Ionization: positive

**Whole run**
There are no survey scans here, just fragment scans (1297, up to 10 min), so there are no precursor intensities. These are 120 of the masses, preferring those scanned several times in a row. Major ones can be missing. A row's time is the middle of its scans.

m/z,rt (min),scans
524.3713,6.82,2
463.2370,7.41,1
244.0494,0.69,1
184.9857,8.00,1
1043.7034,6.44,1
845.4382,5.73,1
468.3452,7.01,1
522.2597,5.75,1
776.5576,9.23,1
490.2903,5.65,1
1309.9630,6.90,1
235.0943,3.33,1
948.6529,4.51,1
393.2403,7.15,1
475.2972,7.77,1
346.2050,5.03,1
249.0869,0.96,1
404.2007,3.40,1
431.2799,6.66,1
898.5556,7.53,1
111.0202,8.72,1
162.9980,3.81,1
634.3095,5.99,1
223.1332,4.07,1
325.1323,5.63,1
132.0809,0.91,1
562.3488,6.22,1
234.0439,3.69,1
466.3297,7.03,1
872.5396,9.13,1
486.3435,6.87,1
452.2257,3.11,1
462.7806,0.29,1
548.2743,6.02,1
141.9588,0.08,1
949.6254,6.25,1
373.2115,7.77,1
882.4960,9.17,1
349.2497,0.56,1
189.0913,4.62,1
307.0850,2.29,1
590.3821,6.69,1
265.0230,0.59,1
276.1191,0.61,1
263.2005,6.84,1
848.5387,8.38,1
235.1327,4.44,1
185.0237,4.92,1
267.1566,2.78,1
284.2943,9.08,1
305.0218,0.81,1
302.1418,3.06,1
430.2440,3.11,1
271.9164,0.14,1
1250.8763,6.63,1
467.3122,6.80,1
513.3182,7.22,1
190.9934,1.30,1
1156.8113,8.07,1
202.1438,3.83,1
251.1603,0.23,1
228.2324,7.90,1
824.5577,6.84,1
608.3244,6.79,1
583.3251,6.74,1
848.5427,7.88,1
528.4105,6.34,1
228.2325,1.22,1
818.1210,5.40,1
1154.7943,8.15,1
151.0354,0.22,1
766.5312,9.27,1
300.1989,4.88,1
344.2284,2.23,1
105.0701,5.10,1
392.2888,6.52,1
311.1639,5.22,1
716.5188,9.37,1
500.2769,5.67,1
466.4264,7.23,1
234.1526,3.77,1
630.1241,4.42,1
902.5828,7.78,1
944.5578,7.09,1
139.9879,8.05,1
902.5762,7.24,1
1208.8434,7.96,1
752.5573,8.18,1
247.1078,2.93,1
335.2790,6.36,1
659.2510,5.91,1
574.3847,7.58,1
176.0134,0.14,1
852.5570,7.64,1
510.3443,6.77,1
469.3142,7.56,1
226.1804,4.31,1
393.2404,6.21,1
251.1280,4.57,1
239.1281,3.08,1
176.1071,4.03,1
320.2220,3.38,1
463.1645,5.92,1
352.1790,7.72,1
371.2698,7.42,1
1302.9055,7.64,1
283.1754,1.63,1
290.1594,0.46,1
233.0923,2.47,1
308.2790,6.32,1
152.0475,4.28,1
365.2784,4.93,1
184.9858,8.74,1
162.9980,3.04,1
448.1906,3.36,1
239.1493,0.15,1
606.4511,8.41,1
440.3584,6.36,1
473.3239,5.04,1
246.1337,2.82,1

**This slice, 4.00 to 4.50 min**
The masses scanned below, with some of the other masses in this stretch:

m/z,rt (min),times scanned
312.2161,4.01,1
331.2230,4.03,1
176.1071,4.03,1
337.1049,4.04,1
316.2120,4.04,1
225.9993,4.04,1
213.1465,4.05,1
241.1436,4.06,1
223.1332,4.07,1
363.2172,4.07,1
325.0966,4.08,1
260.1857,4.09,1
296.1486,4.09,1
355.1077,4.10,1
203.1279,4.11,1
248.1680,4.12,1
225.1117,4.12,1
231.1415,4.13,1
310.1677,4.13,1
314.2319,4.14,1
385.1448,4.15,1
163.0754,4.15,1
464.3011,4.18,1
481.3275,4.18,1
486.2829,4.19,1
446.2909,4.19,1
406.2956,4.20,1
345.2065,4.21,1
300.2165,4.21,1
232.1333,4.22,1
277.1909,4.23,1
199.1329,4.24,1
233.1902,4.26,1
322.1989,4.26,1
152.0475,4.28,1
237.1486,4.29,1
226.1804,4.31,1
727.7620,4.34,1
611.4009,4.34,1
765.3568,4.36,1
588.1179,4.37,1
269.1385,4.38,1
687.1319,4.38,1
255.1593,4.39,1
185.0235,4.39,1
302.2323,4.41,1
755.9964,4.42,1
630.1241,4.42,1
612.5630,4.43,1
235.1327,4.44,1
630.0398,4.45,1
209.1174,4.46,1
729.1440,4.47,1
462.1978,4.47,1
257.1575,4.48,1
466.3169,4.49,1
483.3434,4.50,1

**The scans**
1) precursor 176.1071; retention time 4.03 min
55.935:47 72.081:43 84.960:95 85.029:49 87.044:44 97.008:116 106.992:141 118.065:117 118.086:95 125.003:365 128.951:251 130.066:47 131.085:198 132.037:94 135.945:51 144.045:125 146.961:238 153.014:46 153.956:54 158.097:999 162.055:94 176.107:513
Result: Composition C11H14NO+; not identified further. (p = 0.98).
Peaks:
176.107 = C11H14NO+ (precursor)
158.097 = C11H12N+ (H2O lost)
131.085 = C10H11+ (CH3NO lost)
130.066 = C9H8N+ (C2H6O lost)
118.065 = C8H8N+ (C3H6O lost)
72.081 = C4H10N+

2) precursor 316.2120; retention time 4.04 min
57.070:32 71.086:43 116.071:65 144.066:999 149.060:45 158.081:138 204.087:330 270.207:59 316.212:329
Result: C16H30NO5+; most likely C16H29NO5 as [M+H]+. No structure assigned. (p = 0.99).
Peaks:
316.212 = C16H30NO5+ (precursor)
270.207 = C15H28NO3+ (CH2O2 lost)
204.087 = C8H14NO5+
158.081 = C7H12NO3+
149.060 = C9H9O2+
144.066 = C6H10NO3+
116.071 = C5H10NO2+
71.086 = C5H11+

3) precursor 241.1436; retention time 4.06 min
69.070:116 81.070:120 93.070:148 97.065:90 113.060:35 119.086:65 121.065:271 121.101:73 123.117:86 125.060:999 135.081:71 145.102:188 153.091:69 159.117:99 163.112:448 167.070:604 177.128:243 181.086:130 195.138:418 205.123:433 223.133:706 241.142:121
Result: C13H21O4+; most likely C13H20O4 as [M+H]+. No structure assigned. (p = 0.93).
Peaks:
241.142 = C13H21O4+ (precursor)
223.133 = C13H19O3+ (H2O lost)
205.123 = C13H17O2+ (2 H2O lost)
195.138 = C12H19O2+ (CH2O2 lost)
181.086 = C10H13O3+ (C3H8O lost)
177.128 = C12H17O+ (CH2O2 + H2O lost)
167.070 = C9H11O3+ (C4H10O lost)
163.112 = C11H15O+ (C2H6O3 lost)
159.117 = C12H15+
153.091 = C9H13O2+ (C4H8O2 lost)
145.102 = C11H13+
135.081 = C9H11O+
125.060 = C7H9O2+
123.117 = C9H15+
121.101 = C9H13+
121.065 = C8H9O+
119.086 = C9H11+
97.065 = C6H9O+
93.070 = C7H9+
81.070 = C6H9+
69.070 = C5H9+

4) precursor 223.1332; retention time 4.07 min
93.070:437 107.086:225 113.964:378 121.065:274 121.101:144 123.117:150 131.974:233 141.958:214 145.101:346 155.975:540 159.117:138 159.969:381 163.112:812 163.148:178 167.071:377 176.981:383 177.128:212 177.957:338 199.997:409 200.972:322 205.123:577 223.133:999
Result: Comes out with scan 3, and together they fit one molecule, C13H20O4, as [M+H]+ there and [M+H-H2O]+ here. So this ion is probably C13H19O3+.
Peaks:
223.133 = C13H19O3+ (precursor)
205.123 = C13H17O2+ (H2O lost)
177.128 = C12H17O+ (CH2O2 lost)
167.071 = C9H11O3+ (C4H8 lost)
163.112 = C11H15O+ (C2H4O2 lost)
159.117 = C12H15+ (CH2O2 + H2O lost)
145.101 = C11H13+ (C2H6O3 lost)
123.117 = C9H15+
121.101 = C9H13+
121.065 = C8H9O+
107.086 = C8H11+
93.070 = C7H9+
Possible structures for C13H20O4 [M+H-H2O]+ (probability):
Mycenolide A, CC(=O)C(C)(O)CCCCCC1C=CC(=O)O1 0.15
something else 0.85

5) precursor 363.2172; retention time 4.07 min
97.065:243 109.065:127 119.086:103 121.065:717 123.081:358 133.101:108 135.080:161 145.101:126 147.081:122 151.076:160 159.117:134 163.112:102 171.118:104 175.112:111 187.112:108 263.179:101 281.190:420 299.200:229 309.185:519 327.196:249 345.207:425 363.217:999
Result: C21H31O5+; most likely C21H30O5 as [M+H]+. No structure assigned. (p = 0.99).
Peaks:
363.217 = C21H31O5+ (precursor)
345.207 = C21H29O4+ (H2O lost)
327.196 = C21H27O3+ (2 H2O lost)
309.185 = C21H25O2+ (3 H2O lost)
299.200 = C20H27O2+ (CH2O2 + H2O lost)
281.190 = C20H25O+
263.179 = C20H23+
187.112 = C13H15O+
175.112 = C12H15O+
171.118 = C13H15+
163.112 = C11H15O+
159.117 = C12H15+
151.076 = C9H11O2+
147.081 = C10H11O+
145.101 = C11H13+
135.080 = C9H11O+
133.101 = C10H13+
123.081 = C8H11O+
121.065 = C8H9O+
119.086 = C9H11+
109.065 = C7H9O+
97.065 = C6H9O+
Possible structures for C21H30O5 [M+H]+ (probability):
Hydrocortisone, CC12CCC(=O)C=C1CCC1C2C(O)CC2(C)C1CCC2(O)C(=O)CO 0.13
6-Hydroxycorticosterone, CC12CCC(=O)C=C1C(O)CC1C2C(O)CC2(C)C(C(=O)CO)CCC12 0.07
CC12CCC(=O)C=C1CCC1C2C(O)CC2(C=O)C(C(O)CO)CCC12 0.06
CC12CCC(=O)C=C1CCC1C2C(O)CC2(C)C(C(=O)C(O)O)CCC12 0.05
something else 0.69

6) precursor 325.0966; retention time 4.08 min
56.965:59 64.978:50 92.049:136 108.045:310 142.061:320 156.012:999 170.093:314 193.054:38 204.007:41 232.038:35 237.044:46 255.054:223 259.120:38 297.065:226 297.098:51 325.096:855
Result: C13H17N4O4S+; most likely C13H16N4O4S as [M+H]+. No structure assigned. (p = 0.98).
Peaks:
325.096 = C13H17N4O4S+ (precursor)
297.065 = C11H13N4O4S+ (C2H4 lost)
255.054 = C9H11N4O3S+ (C4H6O lost)
237.044 = C9H9N4O2S+ (C4H8O2 lost)
204.007 = C5H6N3O4S+
170.093 = C7H12N3O2+
156.012 = C6H6NO2S+
142.061 = C5H8N3O2+
108.045 = C6H6NO+
92.049 = C6H6N+
Possible structures for C13H16N4O4S [M+H]+ (probability):
CCOc1nc(NS(=O)(=O)c2ccc(N)cc2)cc(OC)n1 (in silico) 0.09
CCOc1cc(NS(=O)(=O)c2ccc(N)cc2)nc(OC)n1 (in silico) 0.05
CCOc1cc(OC)nc(NS(=O)(=O)c2ccc(N)cc2)n1 (in silico) 0.03
something else 0.83

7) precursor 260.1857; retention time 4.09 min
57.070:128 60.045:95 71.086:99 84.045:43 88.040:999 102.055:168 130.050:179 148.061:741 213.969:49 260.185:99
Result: Composition C13H26NO4+; not identified further. (p = 1.00).
Peaks:
260.185 = C13H26NO4+ (precursor)
148.061 = C5H10NO4+
130.050 = C5H8NO3+
102.055 = C4H8NO2+
88.040 = C3H6NO2+
84.045 = C4H6NO+
71.086 = C5H11+
60.045 = C2H6NO+
57.070 = C4H9+

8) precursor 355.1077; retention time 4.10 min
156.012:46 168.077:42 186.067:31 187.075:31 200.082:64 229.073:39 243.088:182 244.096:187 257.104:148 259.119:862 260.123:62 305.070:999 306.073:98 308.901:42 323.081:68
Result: C14H19N4O5S+; most likely C14H18N4O5S as [M+H]+. No structure assigned. (p = 0.97).
Peaks:
323.081 = C13H15N4O4S+ (CH4O lost)
305.070 = C13H13N4O3S+
259.119 = C13H15N4O2+ (CH4O3S lost)
257.104 = C13H13N4O2+
244.096 = C12H12N4O2+•
243.088 = C12H11N4O2+
200.082 = C11H10N3O+
168.077 = C7H10N3O2+
156.012 = C6H6NO2S+

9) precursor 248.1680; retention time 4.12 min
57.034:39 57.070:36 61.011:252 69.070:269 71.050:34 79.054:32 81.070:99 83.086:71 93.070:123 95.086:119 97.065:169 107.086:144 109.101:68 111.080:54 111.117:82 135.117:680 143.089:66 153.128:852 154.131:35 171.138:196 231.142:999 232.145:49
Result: Composition C12H26NO2S+; not identified further. (p = 0.98).
Peaks:
231.142 = C12H23O2S+ (NH3 lost)
171.138 = C10H19O2+ (C2H7NS lost)
153.128 = C10H17O+
143.089 = C8H15S+
135.117 = C10H15+
111.117 = C8H15+
111.080 = C7H11O+
109.101 = C8H13+
107.086 = C8H11+
97.065 = C6H9O+
95.086 = C7H11+
93.070 = C7H9+
83.086 = C6H11+
81.070 = C6H9+
69.070 = C5H9+
61.011 = C2H5S+

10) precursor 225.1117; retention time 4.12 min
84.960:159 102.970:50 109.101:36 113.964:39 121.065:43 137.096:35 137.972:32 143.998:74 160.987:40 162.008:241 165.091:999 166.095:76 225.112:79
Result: Composition C12H17O4+; not identified further. May be an in-source fragment. (p = 0.91).
Peaks:
225.112 = C12H17O4+ (precursor)
165.091 = C10H13O2+ (C2H4O2 lost)
121.065 = C8H9O+

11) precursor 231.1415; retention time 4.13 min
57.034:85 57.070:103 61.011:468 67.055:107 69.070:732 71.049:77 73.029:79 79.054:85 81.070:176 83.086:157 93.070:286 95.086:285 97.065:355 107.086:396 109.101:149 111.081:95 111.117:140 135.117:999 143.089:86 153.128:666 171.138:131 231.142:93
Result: Composition C12H23O2S+; not identified further. (p = 0.99).
Peaks:
231.142 = C12H23O2S+ (precursor)
171.138 = C10H19O2+ (C2H4S lost)
153.128 = C10H17O+ (C2H6OS lost)
143.089 = C8H15S+ (C4H8O2 lost)
135.117 = C10H15+
111.117 = C8H15+
111.081 = C7H11O+
109.101 = C8H13+
107.086 = C8H11+
97.065 = C6H9O+
95.086 = C7H11+
93.070 = C7H9+
83.086 = C6H11+
81.070 = C6H9+
79.054 = C6H7+
73.029 = C3H5O2+
71.049 = C4H7O+
69.070 = C5H9+
67.055 = C5H7+
61.011 = C2H5S+
57.070 = C4H9+
57.034 = C3H5O+

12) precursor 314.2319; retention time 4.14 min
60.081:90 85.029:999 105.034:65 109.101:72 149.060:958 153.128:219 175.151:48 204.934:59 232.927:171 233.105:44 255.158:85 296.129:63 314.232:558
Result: Lipid: CAR 10:1 (C17H31NO4, [M+H]+).
Peaks:
314.232 = C17H32NO4+ (precursor)
153.128 = C10H17O+
149.060 = C9H9O2+
109.101 = C8H13+
105.034 = C7H5O+
85.029 = C4H5O2+
60.081 = C3H10N+

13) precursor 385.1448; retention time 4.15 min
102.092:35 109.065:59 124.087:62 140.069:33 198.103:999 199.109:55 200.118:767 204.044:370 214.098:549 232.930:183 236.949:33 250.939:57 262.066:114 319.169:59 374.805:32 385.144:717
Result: C18H21N6O2S+; most likely C18H20N6O2S as [M+H]+. No structure assigned. (p = 0.99).
Peaks:
385.144 = C18H21N6O2S+ (precursor)
262.066 = C12H12N3O2S+
214.098 = C12H12N3O+
200.118 = C12H14N3+
124.087 = C6H10N3+
109.065 = C7H9O+
Possible structures for C18H20N6O2S [M+H]+ (probability):
Cc1cc(C)nc(Nc2ccc(S(=O)(=O)Nc3nc(C)cc(C)n3)cc2)n1 (in silico) 0.23
something else 0.77

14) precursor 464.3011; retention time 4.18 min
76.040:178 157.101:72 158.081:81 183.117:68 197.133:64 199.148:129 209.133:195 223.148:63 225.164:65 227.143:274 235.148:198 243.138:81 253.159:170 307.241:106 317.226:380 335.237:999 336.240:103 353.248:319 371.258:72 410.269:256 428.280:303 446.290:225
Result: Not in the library, but it fragments like glycocholic acid (CC(CCC(=O)NCC(=O)O)C1CCC2C3C(O)CC4CC(O)CCC4(C)C3CC(O)C12C) offset by -2.0157 = -H2. Formula C26H41NO6, [M+H]+. The formula is firmer than the structure.
Peaks:
446.290 = C26H40NO5+ (H2O lost)
428.280 = C26H38NO4+ (2 H2O lost)
410.269 = C26H36NO3+ (3 H2O lost)
353.248 = C24H33O2+
335.237 = C24H31O+
317.226 = C24H29+
307.241 = C23H31+
253.159 = C18H21O+
235.148 = C18H19+
227.143 = C16H19O+
225.164 = C17H21+
223.148 = C17H19+
209.133 = C16H17+
199.148 = C15H19+
197.133 = C15H17+
183.117 = C14H15+
158.081 = C7H12NO3+
157.101 = C12H13+
76.040 = C2H6NO2+

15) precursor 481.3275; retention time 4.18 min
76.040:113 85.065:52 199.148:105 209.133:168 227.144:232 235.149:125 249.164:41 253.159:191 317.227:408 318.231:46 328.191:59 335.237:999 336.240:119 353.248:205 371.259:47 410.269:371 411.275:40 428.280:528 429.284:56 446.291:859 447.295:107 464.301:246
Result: Comes out with scan 14, and the two masses fit one molecule, C26H41NO6, as [M+H]+ there and [M+NH4]+ here. Tentatively 7-oxo-glycodeoxycholate, CC(CCC(=O)NCC(=O)O)C1CCC2C3C(=O)CC4CC(O)CCC4(C)C3CC(O)C12C (C26H41NO6, [M+NH4]+). (p = 0.61).
Peaks:
464.301 = C26H42NO6+ (NH3 lost)
446.291 = C26H40NO5+ (H2O + NH3 lost)
428.280 = C26H38NO4+ (2 H2O + NH3 lost)
410.269 = C26H36NO3+
371.259 = C24H35O3+
353.248 = C24H33O2+
335.237 = C24H31O+
317.227 = C24H29+
253.159 = C18H21O+
249.164 = C19H21+
235.149 = C18H19+
227.144 = C16H19O+
209.133 = C16H17+
199.148 = C15H19+
85.065 = C5H9O+
76.040 = C2H6NO2+
Possible structures for C26H41NO6 [M+NH4]+ (probability):
7-oxo-glycodeoxycholate, CC(CCC(=O)NCC(=O)O)C1CCC2C3C(=O)CC4CC(O)CCC4(C)C3CC(O)C12C 0.61
something else 0.39

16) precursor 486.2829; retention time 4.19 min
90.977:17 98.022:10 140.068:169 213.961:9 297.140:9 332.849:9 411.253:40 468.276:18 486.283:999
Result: Appears at about the same time as scan 15, and the two masses fit one molecule, C26H41NO6, as [M+NH4]+ there and [M+Na]+ here. So this ion is probably C26H41NNaO6+.
Peaks:
486.283 = C26H41NNaO6+ (precursor)
411.253 = C26H35O4+
140.068 = C5H11NNaO2+
98.022 = C2H5NNaO2+

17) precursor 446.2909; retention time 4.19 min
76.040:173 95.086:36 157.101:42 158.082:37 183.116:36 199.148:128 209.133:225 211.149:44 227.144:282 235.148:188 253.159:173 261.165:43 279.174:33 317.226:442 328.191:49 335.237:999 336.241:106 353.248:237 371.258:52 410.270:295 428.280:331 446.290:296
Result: Comes out with scan 15, and the two masses fit one molecule, C26H41NO6, as [M+NH4]+ there and [M+H-H2O]+ here. That would make the ion C26H40NO5+.
Peaks:
446.290 = C26H40NO5+ (precursor)
428.280 = C26H38NO4+ (H2O lost)
410.270 = C26H36NO3+ (2 H2O lost)
353.248 = C24H33O2+ (C2H7NO3 lost)
335.237 = C24H31O+
317.226 = C24H29+
253.159 = C18H21O+
235.148 = C18H19+
227.144 = C16H19O+
211.149 = C16H19+
209.133 = C16H17+
199.148 = C15H19+
183.116 = C14H15+
158.082 = C7H12NO3+
157.101 = C12H13+
95.086 = C7H11+
76.040 = C2H6NO2+

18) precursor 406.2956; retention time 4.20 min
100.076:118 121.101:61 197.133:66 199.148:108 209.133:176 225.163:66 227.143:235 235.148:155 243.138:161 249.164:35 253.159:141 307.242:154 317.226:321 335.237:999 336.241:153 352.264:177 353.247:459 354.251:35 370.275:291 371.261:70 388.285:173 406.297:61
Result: Composition C24H40NO4+; not identified further. (p = 0.99).
Peaks:
406.297 = C24H40NO4+ (precursor)
388.285 = C24H38NO3+ (H2O lost)
370.275 = C24H36NO2+ (2 H2O lost)
353.247 = C24H33O2+ (2 H2O + NH3 lost)
352.264 = C24H34NO+ (3 H2O lost)
335.237 = C24H31O+
317.226 = C24H29+
307.242 = C23H31+
209.133 = C16H17+
199.148 = C15H19+
197.133 = C15H17+
121.101 = C9H13+
100.076 = C5H10NO+

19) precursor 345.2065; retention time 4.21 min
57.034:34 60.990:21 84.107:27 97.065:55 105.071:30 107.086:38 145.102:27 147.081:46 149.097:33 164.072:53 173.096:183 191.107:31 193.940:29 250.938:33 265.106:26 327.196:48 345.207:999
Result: C21H29O4+; most likely C21H28O4 as [M+H]+. No structure assigned. (p = 0.71).
Peaks:
345.207 = C21H29O4+ (precursor)
327.196 = C21H27O3+ (H2O lost)
191.107 = C12H15O2+
173.096 = C12H13O+
149.097 = C10H13O+
147.081 = C10H11O+
145.102 = C11H13+
107.086 = C8H11+
105.071 = C8H9+
97.065 = C6H9O+
57.034 = C3H5O+
Possible structures for C21H28O4 [M+H]+ (probability):
21-hydroxypregn-4-ene-3,11,20-trione, CC12CCC(=O)C=C1CCC1C2C(=O)CC2(C)C(C(=O)CO)CCC12 0.32
Dendryphiellin C, CCC(C)C=CC=CC(=O)OC1C=CC2=CC(=O)C(O)CC2(C)C1C 0.05
something else 0.63

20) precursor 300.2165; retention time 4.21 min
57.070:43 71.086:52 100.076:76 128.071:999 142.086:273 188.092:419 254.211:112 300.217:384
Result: C16H30NO4+; most likely C16H29NO4 as [M+H]+. No structure assigned. (p = 0.99).
Peaks:
300.217 = C16H30NO4+ (precursor)
254.211 = C15H28NO2+ (CH2O2 lost)
188.092 = C8H14NO4+
142.086 = C7H12NO2+
128.071 = C6H10NO2+
100.076 = C5H10NO+
71.086 = C5H11+
57.070 = C4H9+
Possible structures for C16H29NO4 [M+H]+ (probability):
4-(2-ethylhexoxy)-4-oxo-2-pyrrolidin-1-ylbutanoic acid, CCCCC(CC)COC(=O)CC(C(=O)O)N1CCCC1 0.22
CCCCC(CC)COC(=O)CCN1CCCC1C(=O)O (in silico) 0.08
something else 0.70

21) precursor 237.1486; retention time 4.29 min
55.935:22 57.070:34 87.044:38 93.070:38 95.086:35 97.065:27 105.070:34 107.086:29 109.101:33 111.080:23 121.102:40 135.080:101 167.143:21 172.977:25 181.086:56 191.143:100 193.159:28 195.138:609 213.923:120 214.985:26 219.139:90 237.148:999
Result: Composition C14H21O3+; not identified further. (p = 0.99).
Peaks:
237.148 = C14H21O3+ (precursor)
219.139 = C14H19O2+ (H2O lost)
195.138 = C12H19O2+ (C2H2O lost)
193.159 = C13H21O+ (CO2 lost)
191.143 = C13H19O+ (CH2O2 lost)
181.086 = C10H13O3+ (C4H8 lost)
135.080 = C9H11O+
121.102 = C9H13+
109.101 = C8H13+
107.086 = C8H11+
105.070 = C8H9+
97.065 = C6H9O+
95.086 = C7H11+
93.070 = C7H9+
87.044 = C4H7O2+
57.070 = C4H9+

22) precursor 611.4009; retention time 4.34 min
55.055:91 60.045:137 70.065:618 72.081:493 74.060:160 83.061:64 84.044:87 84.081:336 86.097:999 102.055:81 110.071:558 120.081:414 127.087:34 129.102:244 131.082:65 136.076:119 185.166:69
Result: Small ions: 136.076 C8H10NO+, 131.082 C5H11N2O2+, 129.102 C6H13N2O+, 120.081 C8H10N+, 110.071 C5H8N3+, 102.055 C4H8NO2+, 86.097 C5H12N+, 84.081 C5H10N+, 84.044 C4H6NO+, 83.061 C4H7N2+, 74.060 C3H8NO+, 72.081 C4H10N+, 70.065 C4H8N+, 60.045 C2H6NO+, 55.055 C4H7+. Commonly read as 120.081 (phenylalanine immonium), 110.071 (histidine immonium), 86.097 (leucine or isoleucine immonium), though other structures fit. Candidate ion formulas, none certain: C31H55N4O8+, score 0.10. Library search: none.

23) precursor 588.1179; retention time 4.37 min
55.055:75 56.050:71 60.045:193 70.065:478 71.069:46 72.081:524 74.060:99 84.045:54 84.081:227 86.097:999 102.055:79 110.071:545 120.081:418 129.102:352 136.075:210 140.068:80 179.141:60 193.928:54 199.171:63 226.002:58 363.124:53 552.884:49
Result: Small ions: 129.102 C6H13N2O+, 120.081 C8H10N+, 110.071 C5H8N3+, 102.055 C4H8NO2+, 86.097 C5H12N+, 84.081 C5H10N+, 84.045 C4H6NO+, 74.060 C3H8NO+, 72.081 C4H10N+, 70.065 C4H8N+, 60.045 C2H6NO+, 56.050 C3H6N+, 55.055 C4H7+. Commonly read as 120.081 (phenylalanine immonium), 110.071 (histidine immonium), 86.097 (leucine or isoleucine immonium), though other structures fit. Formula: undetermined. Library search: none.

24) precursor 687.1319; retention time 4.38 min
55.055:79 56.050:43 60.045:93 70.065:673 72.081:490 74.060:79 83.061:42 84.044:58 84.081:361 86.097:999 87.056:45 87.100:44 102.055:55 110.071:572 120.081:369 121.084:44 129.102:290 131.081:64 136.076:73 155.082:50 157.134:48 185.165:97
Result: Small ions: 155.082 C7H11N2O2+, 136.076 C8H10NO+, 131.081 C5H11N2O2+, 129.102 C6H13N2O+, 120.081 C8H10N+, 110.071 C5H8N3+, 102.055 C4H8NO2+, 86.097 C5H12N+, 84.081 C5H10N+, 84.044 C4H6NO+, 74.060 C3H8NO+, 72.081 C4H10N+, 70.065 C4H8N+, 60.045 C2H6NO+, 55.055 C4H7+. Commonly read as 120.081 (phenylalanine immonium), 110.071 (histidine immonium), 86.097 (leucine or isoleucine immonium), though other structures fit. Candidate ion formulas, none certain: C18H31N4O24+, score 0.10. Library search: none.

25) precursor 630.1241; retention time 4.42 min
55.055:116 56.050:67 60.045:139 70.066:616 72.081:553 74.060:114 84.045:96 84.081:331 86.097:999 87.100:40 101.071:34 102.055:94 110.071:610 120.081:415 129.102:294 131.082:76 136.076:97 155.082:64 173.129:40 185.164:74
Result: Small ions: 155.082 C7H11N2O2+, 136.076 C8H10NO+, 131.082 C5H11N2O2+, 129.102 C6H13N2O+, 120.081 C8H10N+, 110.071 C5H8N3+, 102.055 C4H8NO2+, 86.097 C5H12N+, 84.081 C5H10N+, 84.045 C4H6NO+, 74.060 C3H8NO+, 72.081 C4H10N+, 70.066 C4H8N+, 60.045 C2H6NO+, 56.050 C3H6N+, 55.055 C4H7+. Commonly read as 120.081 (phenylalanine immonium), 110.071 (histidine immonium), 86.097 (leucine or isoleucine immonium), though other structures fit. Formula: undetermined. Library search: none.

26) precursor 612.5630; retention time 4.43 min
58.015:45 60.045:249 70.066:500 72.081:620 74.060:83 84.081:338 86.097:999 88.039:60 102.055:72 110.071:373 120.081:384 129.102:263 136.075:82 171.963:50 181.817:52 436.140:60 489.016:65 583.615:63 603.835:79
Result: Small ions: 129.102 C6H13N2O+, 120.081 C8H10N+, 110.071 C5H8N3+, 102.055 C4H8NO2+, 88.039 C3H6NO2+, 86.097 C5H12N+, 84.081 C5H10N+, 74.060 C3H8NO+, 72.081 C4H10N+, 70.066 C4H8N+, 60.045 C2H6NO+. Commonly read as 120.081 (phenylalanine immonium), 110.071 (histidine immonium), 86.097 (leucine or isoleucine immonium), though other structures fit. Formula: undetermined. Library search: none.

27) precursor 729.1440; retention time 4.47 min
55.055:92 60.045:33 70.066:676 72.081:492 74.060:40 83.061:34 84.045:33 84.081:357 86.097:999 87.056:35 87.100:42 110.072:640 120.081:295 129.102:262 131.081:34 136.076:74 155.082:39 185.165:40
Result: Small ions: 136.076 C8H10NO+, 129.102 C6H13N2O+, 120.081 C8H10N+, 110.072 C5H8N3+, 86.097 C5H12N+, 84.081 C5H10N+, 72.081 C4H10N+, 70.066 C4H8N+, 55.055 C4H7+. Commonly read as 120.081 (phenylalanine immonium), 110.072 (histidine immonium), 86.097 (leucine or isoleucine immonium), though other structures fit. Candidate ion formulas, none certain: C20H33N4O25+, score 0.38. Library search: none.

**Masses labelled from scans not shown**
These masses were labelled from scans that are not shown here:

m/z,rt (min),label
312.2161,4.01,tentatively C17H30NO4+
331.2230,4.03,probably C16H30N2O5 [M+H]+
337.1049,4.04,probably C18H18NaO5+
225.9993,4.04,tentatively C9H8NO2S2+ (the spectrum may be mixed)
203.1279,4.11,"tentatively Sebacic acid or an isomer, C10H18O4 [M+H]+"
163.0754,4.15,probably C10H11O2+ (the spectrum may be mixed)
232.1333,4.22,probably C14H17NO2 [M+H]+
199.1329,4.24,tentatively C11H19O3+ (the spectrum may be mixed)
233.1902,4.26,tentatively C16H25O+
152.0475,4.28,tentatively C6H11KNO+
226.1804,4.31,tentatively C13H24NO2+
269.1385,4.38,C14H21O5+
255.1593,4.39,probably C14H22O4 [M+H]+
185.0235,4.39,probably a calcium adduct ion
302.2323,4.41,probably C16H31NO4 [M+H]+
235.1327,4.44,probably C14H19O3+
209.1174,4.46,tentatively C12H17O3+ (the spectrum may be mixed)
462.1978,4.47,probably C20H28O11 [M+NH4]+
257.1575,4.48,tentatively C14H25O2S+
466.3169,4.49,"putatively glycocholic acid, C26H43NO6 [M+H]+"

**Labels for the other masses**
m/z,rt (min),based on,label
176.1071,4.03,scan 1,C11H14NO+
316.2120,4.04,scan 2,probably C16H29NO5 [M+H]+
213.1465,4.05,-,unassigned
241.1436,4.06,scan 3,probably C13H20O4 [M+H]+
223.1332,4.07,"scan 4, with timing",probably [M+H-H2O]+ of the molecule that gives 241.1436 (C13H20O4)
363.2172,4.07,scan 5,probably C21H30O5 [M+H]+
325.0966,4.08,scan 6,probably C13H16N4O4S [M+H]+
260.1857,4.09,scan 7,C13H26NO4+
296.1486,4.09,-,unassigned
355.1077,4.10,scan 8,probably C14H18N4O5S [M+H]+
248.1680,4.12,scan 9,C12H26NO2S+
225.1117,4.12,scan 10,probably C12H17O4+
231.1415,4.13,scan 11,C12H23O2S+
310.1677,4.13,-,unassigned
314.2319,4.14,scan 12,"CAR 10:1, C17H31NO4 [M+H]+"
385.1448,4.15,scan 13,probably C18H20N6O2S [M+H]+
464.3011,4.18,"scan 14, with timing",probably [M+H]+ of the molecule that gives 481.3275 (tentatively 7-oxo-glycodeoxycholate)
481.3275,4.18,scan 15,"tentatively 7-oxo-glycodeoxycholate, C26H41NO6 [M+NH4]+"
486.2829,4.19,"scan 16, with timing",probably [M+Na]+ of the molecule that gives 481.3275 (tentatively 7-oxo-glycodeoxycholate)
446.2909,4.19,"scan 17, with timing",probably [M+H-H2O]+ of the molecule that gives 481.3275 (tentatively 7-oxo-glycodeoxycholate)
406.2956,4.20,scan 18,C24H40NO4+
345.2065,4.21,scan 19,probably C21H28O4 [M+H]+
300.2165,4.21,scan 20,probably C16H29NO4 [M+H]+
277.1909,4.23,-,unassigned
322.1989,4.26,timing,probably [M+Na]+ of the molecule that gives 300.2165 (C16H29NO4)
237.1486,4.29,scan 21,C14H21O3+
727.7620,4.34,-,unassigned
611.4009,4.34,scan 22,unassigned
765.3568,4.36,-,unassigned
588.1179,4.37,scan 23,unassigned
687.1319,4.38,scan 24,unassigned
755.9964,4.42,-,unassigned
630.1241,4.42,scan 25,unassigned
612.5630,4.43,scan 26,unassigned
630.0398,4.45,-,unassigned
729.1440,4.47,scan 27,unassigned
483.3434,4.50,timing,probably [M+NH4]+ of the molecule that gives 466.3169 (putatively glycocholic acid)

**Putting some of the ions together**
- At 4.06 min, 2 masses probably come from one molecule, C13H20O4: 241.1436 [M+H]+ and 223.1332 [M+H-H2O]+.
- At 4.18 min, 4 masses probably come from one molecule, tentatively 7-oxo-glycodeoxycholate (C26H41NO6): 481.3275 [M+NH4]+, 464.3011 [M+H]+, 486.2829 [M+Na]+ and 446.2909 [M+H-H2O]+.
- At 4.21 min, 2 masses probably come from one molecule, C16H29NO4: 300.2165 [M+H]+ and 322.1989 [M+Na]+.
- At 4.49 min, 2 masses probably come from one molecule, putatively glycocholic acid (C26H43NO6): 466.3169 [M+H]+ and 483.3434 [M+NH4]+.